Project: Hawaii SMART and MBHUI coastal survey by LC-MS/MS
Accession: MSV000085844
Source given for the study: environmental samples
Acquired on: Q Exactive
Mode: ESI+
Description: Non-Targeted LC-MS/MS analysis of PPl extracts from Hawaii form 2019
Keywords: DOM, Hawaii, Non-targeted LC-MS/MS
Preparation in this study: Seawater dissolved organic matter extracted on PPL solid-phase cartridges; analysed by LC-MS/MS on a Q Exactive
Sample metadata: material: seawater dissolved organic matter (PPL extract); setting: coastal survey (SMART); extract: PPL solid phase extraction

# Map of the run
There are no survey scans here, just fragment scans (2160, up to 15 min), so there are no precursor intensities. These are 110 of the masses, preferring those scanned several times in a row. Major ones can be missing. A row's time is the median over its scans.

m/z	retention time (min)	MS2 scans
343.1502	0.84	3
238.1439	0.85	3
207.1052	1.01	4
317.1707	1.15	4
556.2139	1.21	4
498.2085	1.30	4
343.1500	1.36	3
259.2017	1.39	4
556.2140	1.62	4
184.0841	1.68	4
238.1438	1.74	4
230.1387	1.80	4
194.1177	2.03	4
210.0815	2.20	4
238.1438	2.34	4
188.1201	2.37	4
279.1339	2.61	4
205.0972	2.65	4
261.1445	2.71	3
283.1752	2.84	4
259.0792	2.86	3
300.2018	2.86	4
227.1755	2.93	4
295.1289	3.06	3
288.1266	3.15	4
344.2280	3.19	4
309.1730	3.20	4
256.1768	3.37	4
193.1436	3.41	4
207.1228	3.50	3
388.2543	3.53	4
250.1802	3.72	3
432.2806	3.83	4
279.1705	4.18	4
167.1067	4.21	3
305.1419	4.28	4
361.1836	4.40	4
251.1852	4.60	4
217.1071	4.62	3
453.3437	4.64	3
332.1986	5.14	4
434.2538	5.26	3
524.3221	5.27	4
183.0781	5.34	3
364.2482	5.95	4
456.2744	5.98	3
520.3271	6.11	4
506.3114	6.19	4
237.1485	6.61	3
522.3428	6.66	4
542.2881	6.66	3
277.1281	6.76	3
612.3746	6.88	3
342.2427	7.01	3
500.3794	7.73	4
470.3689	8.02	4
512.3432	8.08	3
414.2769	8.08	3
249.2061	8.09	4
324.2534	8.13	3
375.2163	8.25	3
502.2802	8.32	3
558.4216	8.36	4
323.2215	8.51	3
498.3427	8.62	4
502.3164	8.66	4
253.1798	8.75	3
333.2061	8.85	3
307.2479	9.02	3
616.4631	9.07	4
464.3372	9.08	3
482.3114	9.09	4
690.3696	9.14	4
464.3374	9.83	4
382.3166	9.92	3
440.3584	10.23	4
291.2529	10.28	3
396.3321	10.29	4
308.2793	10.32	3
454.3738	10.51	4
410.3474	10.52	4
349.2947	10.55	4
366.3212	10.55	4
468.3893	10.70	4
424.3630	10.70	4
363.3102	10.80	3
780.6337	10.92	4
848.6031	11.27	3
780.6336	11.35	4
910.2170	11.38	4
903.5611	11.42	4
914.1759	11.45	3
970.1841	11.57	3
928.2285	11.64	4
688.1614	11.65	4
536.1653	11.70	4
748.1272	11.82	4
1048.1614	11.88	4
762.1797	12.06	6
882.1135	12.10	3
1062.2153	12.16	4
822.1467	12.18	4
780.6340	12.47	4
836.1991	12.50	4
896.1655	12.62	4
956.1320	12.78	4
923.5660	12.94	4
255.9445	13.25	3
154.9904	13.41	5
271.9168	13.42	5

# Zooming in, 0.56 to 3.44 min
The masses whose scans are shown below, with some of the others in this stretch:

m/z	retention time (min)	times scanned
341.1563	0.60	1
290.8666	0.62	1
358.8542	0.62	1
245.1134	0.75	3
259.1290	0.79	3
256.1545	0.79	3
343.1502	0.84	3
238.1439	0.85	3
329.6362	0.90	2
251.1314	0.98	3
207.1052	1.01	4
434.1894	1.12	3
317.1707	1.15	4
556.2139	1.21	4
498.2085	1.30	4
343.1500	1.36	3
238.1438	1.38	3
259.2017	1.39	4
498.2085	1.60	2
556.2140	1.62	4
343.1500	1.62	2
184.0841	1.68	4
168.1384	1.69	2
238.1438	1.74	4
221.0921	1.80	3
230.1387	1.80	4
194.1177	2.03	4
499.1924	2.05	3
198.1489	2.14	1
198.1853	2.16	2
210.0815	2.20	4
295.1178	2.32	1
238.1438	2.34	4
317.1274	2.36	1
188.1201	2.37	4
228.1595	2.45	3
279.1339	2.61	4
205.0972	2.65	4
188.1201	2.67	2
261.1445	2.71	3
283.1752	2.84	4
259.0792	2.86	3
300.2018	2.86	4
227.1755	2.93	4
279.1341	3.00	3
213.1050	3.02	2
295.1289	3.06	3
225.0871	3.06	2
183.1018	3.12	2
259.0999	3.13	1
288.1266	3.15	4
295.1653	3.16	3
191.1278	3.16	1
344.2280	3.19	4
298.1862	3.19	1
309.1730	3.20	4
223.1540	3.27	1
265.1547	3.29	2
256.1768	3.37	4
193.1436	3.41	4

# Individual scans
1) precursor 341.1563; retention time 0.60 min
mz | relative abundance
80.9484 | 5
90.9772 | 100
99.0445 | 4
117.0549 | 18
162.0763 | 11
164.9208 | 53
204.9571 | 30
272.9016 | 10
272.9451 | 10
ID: Ion formula probably C12H25N2O9+. This scan alone may not settle the call. Much of the strong signal is not assigned to this ion.

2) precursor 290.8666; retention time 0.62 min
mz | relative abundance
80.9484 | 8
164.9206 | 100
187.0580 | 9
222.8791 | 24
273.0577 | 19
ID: Reads as inorganic or metal-containing ion. Estimated probability 0.80.

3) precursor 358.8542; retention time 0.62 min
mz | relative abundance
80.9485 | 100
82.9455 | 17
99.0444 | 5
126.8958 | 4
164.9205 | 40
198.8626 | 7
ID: Reads as inorganic or metal-containing ion. Estimated probability 0.65.

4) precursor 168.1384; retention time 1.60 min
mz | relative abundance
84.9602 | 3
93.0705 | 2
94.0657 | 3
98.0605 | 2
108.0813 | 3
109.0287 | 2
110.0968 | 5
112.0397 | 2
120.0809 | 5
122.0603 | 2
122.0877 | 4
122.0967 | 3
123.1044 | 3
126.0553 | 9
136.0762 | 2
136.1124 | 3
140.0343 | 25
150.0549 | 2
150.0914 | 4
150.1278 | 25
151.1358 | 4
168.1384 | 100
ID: Likely formula C10H17NO ([M+H]+, ion C10H18NO+). Estimated probability 0.79.
Ranked candidates for C10H17NO [M+H]+:
Buccoxime, CC12CCCC(C)(CC1)C2=NO, p=7%
CC1=CC(=NO)C(C(C)C)CC1, p=3%
not listed, p=90%
Peak assignments:
93.0705 = C7H9+
94.0657 = C6H8N+
98.0605 = C5H8NO+
108.0813 = C7H10N+
110.0968 = C7H12N+
120.0809 = C8H10N+
122.0967 = C8H12N+
136.1124 = C9H14N+
150.1278 = C10H16N+
168.1384 = C10H18NO+ (precursor)

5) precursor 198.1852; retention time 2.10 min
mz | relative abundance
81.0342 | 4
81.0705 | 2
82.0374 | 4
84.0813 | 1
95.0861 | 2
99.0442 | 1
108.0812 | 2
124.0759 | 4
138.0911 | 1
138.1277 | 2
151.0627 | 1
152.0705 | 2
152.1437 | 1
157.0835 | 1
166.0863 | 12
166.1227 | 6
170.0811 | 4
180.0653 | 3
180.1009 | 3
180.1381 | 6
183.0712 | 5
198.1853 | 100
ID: Ion formula probably C12H24NO+. The call may need more than this one scan.

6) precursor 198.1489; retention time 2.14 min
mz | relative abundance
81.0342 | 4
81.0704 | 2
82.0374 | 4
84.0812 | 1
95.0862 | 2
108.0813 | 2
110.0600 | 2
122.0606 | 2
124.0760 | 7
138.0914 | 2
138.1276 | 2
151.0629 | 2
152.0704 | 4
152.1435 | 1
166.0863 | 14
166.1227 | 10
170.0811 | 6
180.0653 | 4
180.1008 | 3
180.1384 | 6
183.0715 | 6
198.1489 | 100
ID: The ion is C11H20NO2+.

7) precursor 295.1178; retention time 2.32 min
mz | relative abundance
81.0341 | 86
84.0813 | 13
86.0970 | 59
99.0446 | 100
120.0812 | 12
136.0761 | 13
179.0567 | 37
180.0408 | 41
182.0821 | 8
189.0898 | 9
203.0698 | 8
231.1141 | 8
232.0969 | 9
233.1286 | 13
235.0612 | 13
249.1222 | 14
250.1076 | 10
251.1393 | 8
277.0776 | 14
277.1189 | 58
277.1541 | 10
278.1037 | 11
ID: Low-mass fragments fit 136.0761 C8H10NO+, 120.0812 C8H10N+, 99.0446 C5H7O2+, 86.0970 C5H12N+, 84.0813 C5H10N+, 81.0341 C5H5O+.

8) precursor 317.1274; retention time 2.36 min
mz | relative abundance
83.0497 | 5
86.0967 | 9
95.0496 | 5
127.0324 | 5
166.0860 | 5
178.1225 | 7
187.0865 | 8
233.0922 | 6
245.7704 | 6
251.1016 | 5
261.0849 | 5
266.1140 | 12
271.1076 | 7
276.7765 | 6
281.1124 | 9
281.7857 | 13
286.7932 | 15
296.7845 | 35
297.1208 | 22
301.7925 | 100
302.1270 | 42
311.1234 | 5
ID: Neutral losses: HF to 297.1208. Low-mass fragments fit 86.0967 C5H12N+.

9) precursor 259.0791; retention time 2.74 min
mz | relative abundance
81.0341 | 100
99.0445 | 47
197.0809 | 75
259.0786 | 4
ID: Likely formula C9H16O7 ([M+Na]+, ion C9H16NaO7+). This ion alone may not settle the call. Estimated probability 0.78.
Peak assignments:
81.0341 = C5H5O+
99.0445 = C5H7O2+
259.0786 = C9H16NaO7+ (precursor)

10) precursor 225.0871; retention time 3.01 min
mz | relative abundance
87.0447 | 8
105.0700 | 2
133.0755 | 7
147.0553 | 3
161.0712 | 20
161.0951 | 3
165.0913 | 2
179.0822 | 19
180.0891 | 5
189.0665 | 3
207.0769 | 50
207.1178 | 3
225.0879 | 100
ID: Likely formula C10H12N2O4 ([M+H]+, ion C10H13N2O4+). Estimated probability 0.90.
Peak assignments:
87.0447 = C4H7O2+
105.0700 = C8H9+
133.0755 = C8H9N2+
147.0553 = C8H7N2O+
161.0712 = C9H9N2O+
179.0822 = C9H11N2O2+
180.0891 = C9H12N2O2+•
189.0665 = C10H9N2O2+
207.0769 = C10H11N2O3+
225.0879 = C10H13N2O4+ (precursor)

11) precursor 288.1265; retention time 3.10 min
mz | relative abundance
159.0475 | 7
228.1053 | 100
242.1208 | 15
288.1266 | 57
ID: Formula C13H21NO4S ([M+H]+), rings plus double bonds: 4. No structure assigned.
Peak assignments:
159.0475 = C7H11O2S+
228.1053 = C11H18NO2S+
242.1208 = C12H20NO2S+
288.1266 = C13H22NO4S+ (precursor)

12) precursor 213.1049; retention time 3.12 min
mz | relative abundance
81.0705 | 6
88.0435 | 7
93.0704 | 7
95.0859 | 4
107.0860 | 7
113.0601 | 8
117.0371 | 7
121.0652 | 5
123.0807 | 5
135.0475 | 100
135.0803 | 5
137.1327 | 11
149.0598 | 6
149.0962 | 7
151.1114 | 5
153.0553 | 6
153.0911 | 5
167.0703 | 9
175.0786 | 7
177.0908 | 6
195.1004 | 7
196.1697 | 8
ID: Low-mass fragments fit 149.0962 C10H13O+, 137.1327 C10H17+, 107.0860 C8H11+, 93.0704 C7H9+, 81.0705 C6H9+.

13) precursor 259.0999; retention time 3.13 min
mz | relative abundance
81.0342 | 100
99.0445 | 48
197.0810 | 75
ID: Formula candidates: C12H19O4S+ 0.82. Top candidate: [M+H]+ of C12H18O4S. If C12H19O4S+: peaks explained: 197.0810 C10H13O4+, 99.0445 C5H7O2+, 81.0342 C5H5O+.

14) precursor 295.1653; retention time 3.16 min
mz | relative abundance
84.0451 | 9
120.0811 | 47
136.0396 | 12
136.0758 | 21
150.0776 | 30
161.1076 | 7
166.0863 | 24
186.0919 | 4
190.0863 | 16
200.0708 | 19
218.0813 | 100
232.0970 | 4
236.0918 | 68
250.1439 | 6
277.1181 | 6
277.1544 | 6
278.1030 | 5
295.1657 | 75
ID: Ion formula probably C15H23N2O4+. Estimated probability 0.65.
Peak assignments:
84.0451 = C4H6NO+
120.0811 = C8H10N+
136.0396 = C7H6NO2+
136.0758 = C8H10NO+
161.1076 = C10H13N2+
166.0863 = C9H12NO2+
186.0919 = C12H12NO+
190.0863 = C11H12NO2+
200.0708 = C12H10NO2+
218.0813 = C12H12NO3+
232.0970 = C13H14NO3+
236.0918 = C12H14NO4+
250.1439 = C14H20NO3+
277.1544 = C15H21N2O3+
295.1657 = C15H23N2O4+ (precursor)

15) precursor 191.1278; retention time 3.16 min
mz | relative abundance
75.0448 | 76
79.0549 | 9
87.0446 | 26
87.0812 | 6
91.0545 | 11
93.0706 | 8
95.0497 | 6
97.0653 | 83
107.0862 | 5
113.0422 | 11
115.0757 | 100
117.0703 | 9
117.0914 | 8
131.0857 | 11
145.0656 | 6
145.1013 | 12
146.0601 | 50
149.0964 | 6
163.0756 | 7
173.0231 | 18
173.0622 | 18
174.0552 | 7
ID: The ion is C9H19O4+. Estimated probability 1.00.
Peak assignments:
75.0448 = C3H7O2+
79.0549 = C6H7+
87.0446 = C4H7O2+
87.0812 = C5H11O+
91.0545 = C7H7+
93.0706 = C7H9+
95.0497 = C6H7O+
97.0653 = C6H9O+
107.0862 = C8H11+
115.0757 = C6H11O2+
117.0914 = C6H13O2+

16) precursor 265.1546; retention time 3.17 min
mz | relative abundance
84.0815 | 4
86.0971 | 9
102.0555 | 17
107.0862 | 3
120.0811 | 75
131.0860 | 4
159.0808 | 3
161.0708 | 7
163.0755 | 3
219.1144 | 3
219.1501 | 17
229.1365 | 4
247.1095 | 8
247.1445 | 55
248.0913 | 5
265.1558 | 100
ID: Likely formula C14H20N2O3 ([M+H]+, ion C14H21N2O3+). Estimated probability 0.94. Class: Carboxylic acids and derivatives.
Peak assignments:
84.0815 = C5H10N+
86.0971 = C5H12N+
102.0555 = C4H8NO2+
107.0862 = C8H11+
120.0811 = C8H10N+
131.0860 = C10H11+
159.0808 = C11H11O+
161.0708 = C9H9N2O+
163.0755 = C10H11O2+
219.1501 = C13H19N2O+
247.1445 = C14H19N2O2+
265.1558 = C14H21N2O3+ (precursor)

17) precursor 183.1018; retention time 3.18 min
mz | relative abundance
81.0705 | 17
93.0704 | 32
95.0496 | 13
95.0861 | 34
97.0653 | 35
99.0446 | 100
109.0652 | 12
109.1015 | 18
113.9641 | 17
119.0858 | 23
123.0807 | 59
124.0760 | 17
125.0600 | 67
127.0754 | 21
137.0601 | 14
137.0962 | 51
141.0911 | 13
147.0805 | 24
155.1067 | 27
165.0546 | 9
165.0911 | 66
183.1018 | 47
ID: The ion is C10H15O3+. Estimated probability 1.00.
Peak assignments:
81.0705 = C6H9+
93.0704 = C7H9+
95.0496 = C6H7O+
95.0861 = C7H11+
97.0653 = C6H9O+
99.0446 = C5H7O2+
109.0652 = C7H9O+
109.1015 = C8H13+
119.0858 = C9H11+
123.0807 = C8H11O+
125.0600 = C7H9O2+
127.0754 = C7H11O2+
137.0601 = C8H9O2+
137.0962 = C9H13O+
141.0911 = C8H13O2+
147.0805 = C10H11O+
155.1067 = C9H15O2+
165.0911 = C10H13O2+
183.1018 = C10H15O3+ (precursor)

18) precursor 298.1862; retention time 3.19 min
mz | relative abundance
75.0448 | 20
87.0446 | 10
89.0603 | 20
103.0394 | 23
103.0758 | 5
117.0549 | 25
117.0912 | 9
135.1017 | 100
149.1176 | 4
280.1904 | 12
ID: Likely formula C12H24O7 ([M+NH4]+, ion C12H28NO7+). Estimated probability 0.96.
Peak assignments:
75.0448 = C3H7O2+
87.0446 = C4H7O2+
89.0603 = C4H9O2+
103.0394 = C4H7O3+
103.0758 = C5H11O2+
117.0549 = C5H9O3+
117.0912 = C6H13O2+
135.1017 = C6H15O3+
149.1176 = C7H17O3+

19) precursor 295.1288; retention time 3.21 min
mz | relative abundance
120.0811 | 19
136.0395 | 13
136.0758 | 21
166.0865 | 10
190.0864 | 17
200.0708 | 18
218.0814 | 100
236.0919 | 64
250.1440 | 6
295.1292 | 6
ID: Likely formula C14H18N2O5 ([M+H]+, ion C14H19N2O5+). Estimated probability 0.73.
Peak assignments:
120.0811 = C8H10N+
136.0395 = C7H6NO2+
136.0758 = C8H10NO+
166.0865 = C9H12NO2+
190.0864 = C11H12NO2+
200.0708 = C12H10NO2+
218.0814 = C12H12NO3+
236.0919 = C12H14NO4+
295.1292 = C14H19N2O5+ (precursor)

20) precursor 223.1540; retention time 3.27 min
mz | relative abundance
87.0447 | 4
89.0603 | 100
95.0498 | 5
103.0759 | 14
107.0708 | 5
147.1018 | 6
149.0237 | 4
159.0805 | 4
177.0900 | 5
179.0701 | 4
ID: Likely formula C10H22O5 ([M+H]+, ion C10H23O5+). Estimated probability 0.96. Class: Organooxygen compounds.
Ranked candidates for C10H22O5 [M+H]+:
CC(O)COC(C)COCCOCCO (in silico), p=16%
2-[2-[2-(2-hydroxyethoxy)ethoxy]propoxy]propan-1-ol, CC(CO)OCC(C)OCCOCCO, p=8%
CC(CO)OC(C)COCCOCCO (in silico), p=3%
not listed, p=73%
Peak assignments:
87.0447 = C4H7O2+
89.0603 = C4H9O2+
95.0498 = C6H7O+
103.0759 = C5H11O2+
107.0708 = C4H11O3+
147.1018 = C7H15O3+

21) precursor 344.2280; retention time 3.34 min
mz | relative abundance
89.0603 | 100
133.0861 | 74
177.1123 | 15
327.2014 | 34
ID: Best structure, with high confidence: heptaethylene glycol, OCCOCCOCCOCCOCCOCCOCCO (C14H30O8, [M+NH4]+). Estimated probability 0.96. Class: Organooxygen compounds.
Ranked candidates for C14H30O8 [M+NH4]+:
heptaethylene glycol, OCCOCCOCCOCCOCCOCCOCCO, p=96%
not listed, p=4%
Peak assignments:
89.0603 = C4H9O2+
133.0861 = C6H13O3+
177.1123 = C8H17O4+
327.2014 = C14H31O8+

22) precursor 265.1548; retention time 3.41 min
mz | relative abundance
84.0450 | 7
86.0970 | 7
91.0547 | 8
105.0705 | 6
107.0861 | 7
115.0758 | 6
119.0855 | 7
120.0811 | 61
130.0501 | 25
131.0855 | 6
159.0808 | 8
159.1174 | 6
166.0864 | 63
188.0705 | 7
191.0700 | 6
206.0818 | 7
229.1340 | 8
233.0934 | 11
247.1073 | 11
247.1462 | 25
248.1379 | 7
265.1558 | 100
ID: The ion is C14H21N2O3+. Estimated probability 1.00. Class: Carboxylic acids and derivatives.
Peak assignments:
84.0450 = C4H6NO+
86.0970 = C5H12N+
91.0547 = C7H7+
105.0705 = C8H9+
107.0861 = C8H11+
115.0758 = C6H11O2+
119.0855 = C9H11+
120.0811 = C8H10N+
130.0501 = C5H8NO3+
131.0855 = C10H11+
159.0808 = C11H11O+
159.1174 = C12H15+
166.0864 = C9H12NO2+
188.0705 = C11H10NO2+
191.0700 = C11H11O3+
206.0818 = C11H12NO3+
229.1340 = C14H17N2O+
265.1558 = C14H21N2O3+ (precursor)

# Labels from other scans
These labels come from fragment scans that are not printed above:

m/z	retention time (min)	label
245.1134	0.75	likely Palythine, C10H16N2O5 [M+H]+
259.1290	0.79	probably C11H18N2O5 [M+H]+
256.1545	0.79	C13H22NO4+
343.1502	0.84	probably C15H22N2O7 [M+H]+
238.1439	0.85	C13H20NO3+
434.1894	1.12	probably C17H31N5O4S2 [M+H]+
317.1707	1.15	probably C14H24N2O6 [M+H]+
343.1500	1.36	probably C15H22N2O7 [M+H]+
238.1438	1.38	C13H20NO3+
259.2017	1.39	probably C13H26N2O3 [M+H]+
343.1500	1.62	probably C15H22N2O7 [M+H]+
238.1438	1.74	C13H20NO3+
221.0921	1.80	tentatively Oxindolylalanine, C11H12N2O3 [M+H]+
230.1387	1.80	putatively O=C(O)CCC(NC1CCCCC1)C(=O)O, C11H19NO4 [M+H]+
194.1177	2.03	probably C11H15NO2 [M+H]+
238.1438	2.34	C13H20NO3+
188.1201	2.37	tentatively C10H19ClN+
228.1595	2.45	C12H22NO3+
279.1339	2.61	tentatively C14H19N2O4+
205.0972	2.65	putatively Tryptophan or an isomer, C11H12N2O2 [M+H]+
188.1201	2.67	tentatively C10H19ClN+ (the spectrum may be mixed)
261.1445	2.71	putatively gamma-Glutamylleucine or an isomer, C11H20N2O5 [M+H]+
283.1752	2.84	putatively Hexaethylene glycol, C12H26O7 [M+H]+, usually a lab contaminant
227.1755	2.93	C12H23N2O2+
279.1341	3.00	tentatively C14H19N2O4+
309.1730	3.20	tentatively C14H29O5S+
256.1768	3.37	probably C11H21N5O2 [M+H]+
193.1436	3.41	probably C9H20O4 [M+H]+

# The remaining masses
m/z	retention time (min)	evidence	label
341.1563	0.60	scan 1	tentatively C12H25N2O9+ (the spectrum may be mixed)
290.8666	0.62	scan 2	probably an inorganic or metal-containing ion
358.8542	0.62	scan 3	probably an inorganic or metal-containing ion
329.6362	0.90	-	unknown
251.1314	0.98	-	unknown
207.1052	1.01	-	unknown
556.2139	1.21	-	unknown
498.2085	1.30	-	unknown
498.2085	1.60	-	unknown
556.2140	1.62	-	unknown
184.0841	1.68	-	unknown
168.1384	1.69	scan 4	probably C10H17NO [M+H]+
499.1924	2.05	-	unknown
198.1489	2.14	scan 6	probably C11H20NO2+
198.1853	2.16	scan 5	tentatively C12H24NO+
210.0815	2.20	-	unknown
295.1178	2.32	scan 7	unknown
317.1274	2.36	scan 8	unknown
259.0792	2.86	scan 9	probably C9H16O7 [M+Na]+
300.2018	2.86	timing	probably [M+NH4]+ of the molecule that gives 283.1752 (putatively Hexaethylene glycol), usually a lab contaminant
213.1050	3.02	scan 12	unknown
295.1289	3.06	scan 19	probably C14H18N2O5 [M+H]+
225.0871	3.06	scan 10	probably C10H12N2O4 [M+H]+
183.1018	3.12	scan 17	C10H15O3+
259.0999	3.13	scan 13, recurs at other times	unknown (perhaps background, or a peak's tail)
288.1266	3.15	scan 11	probably C13H21NO4S [M+H]+
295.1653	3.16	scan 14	tentatively C15H23N2O4+
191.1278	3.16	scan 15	C9H19O4+
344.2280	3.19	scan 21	heptaethylene glycol, C14H30O8 [M+NH4]+, usually a lab contaminant
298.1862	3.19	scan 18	probably C12H24O7 [M+NH4]+
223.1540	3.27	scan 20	probably C10H22O5 [M+H]+
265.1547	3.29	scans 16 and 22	probably C14H20N2O3 [M+H]+

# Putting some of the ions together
- At 2.84 min, 2 masses probably come from one molecule, putatively Hexaethylene glycol (C12H26O7), usually a lab contaminant: 283.1752 [M+H]+ and 300.2018 [M+NH4]+.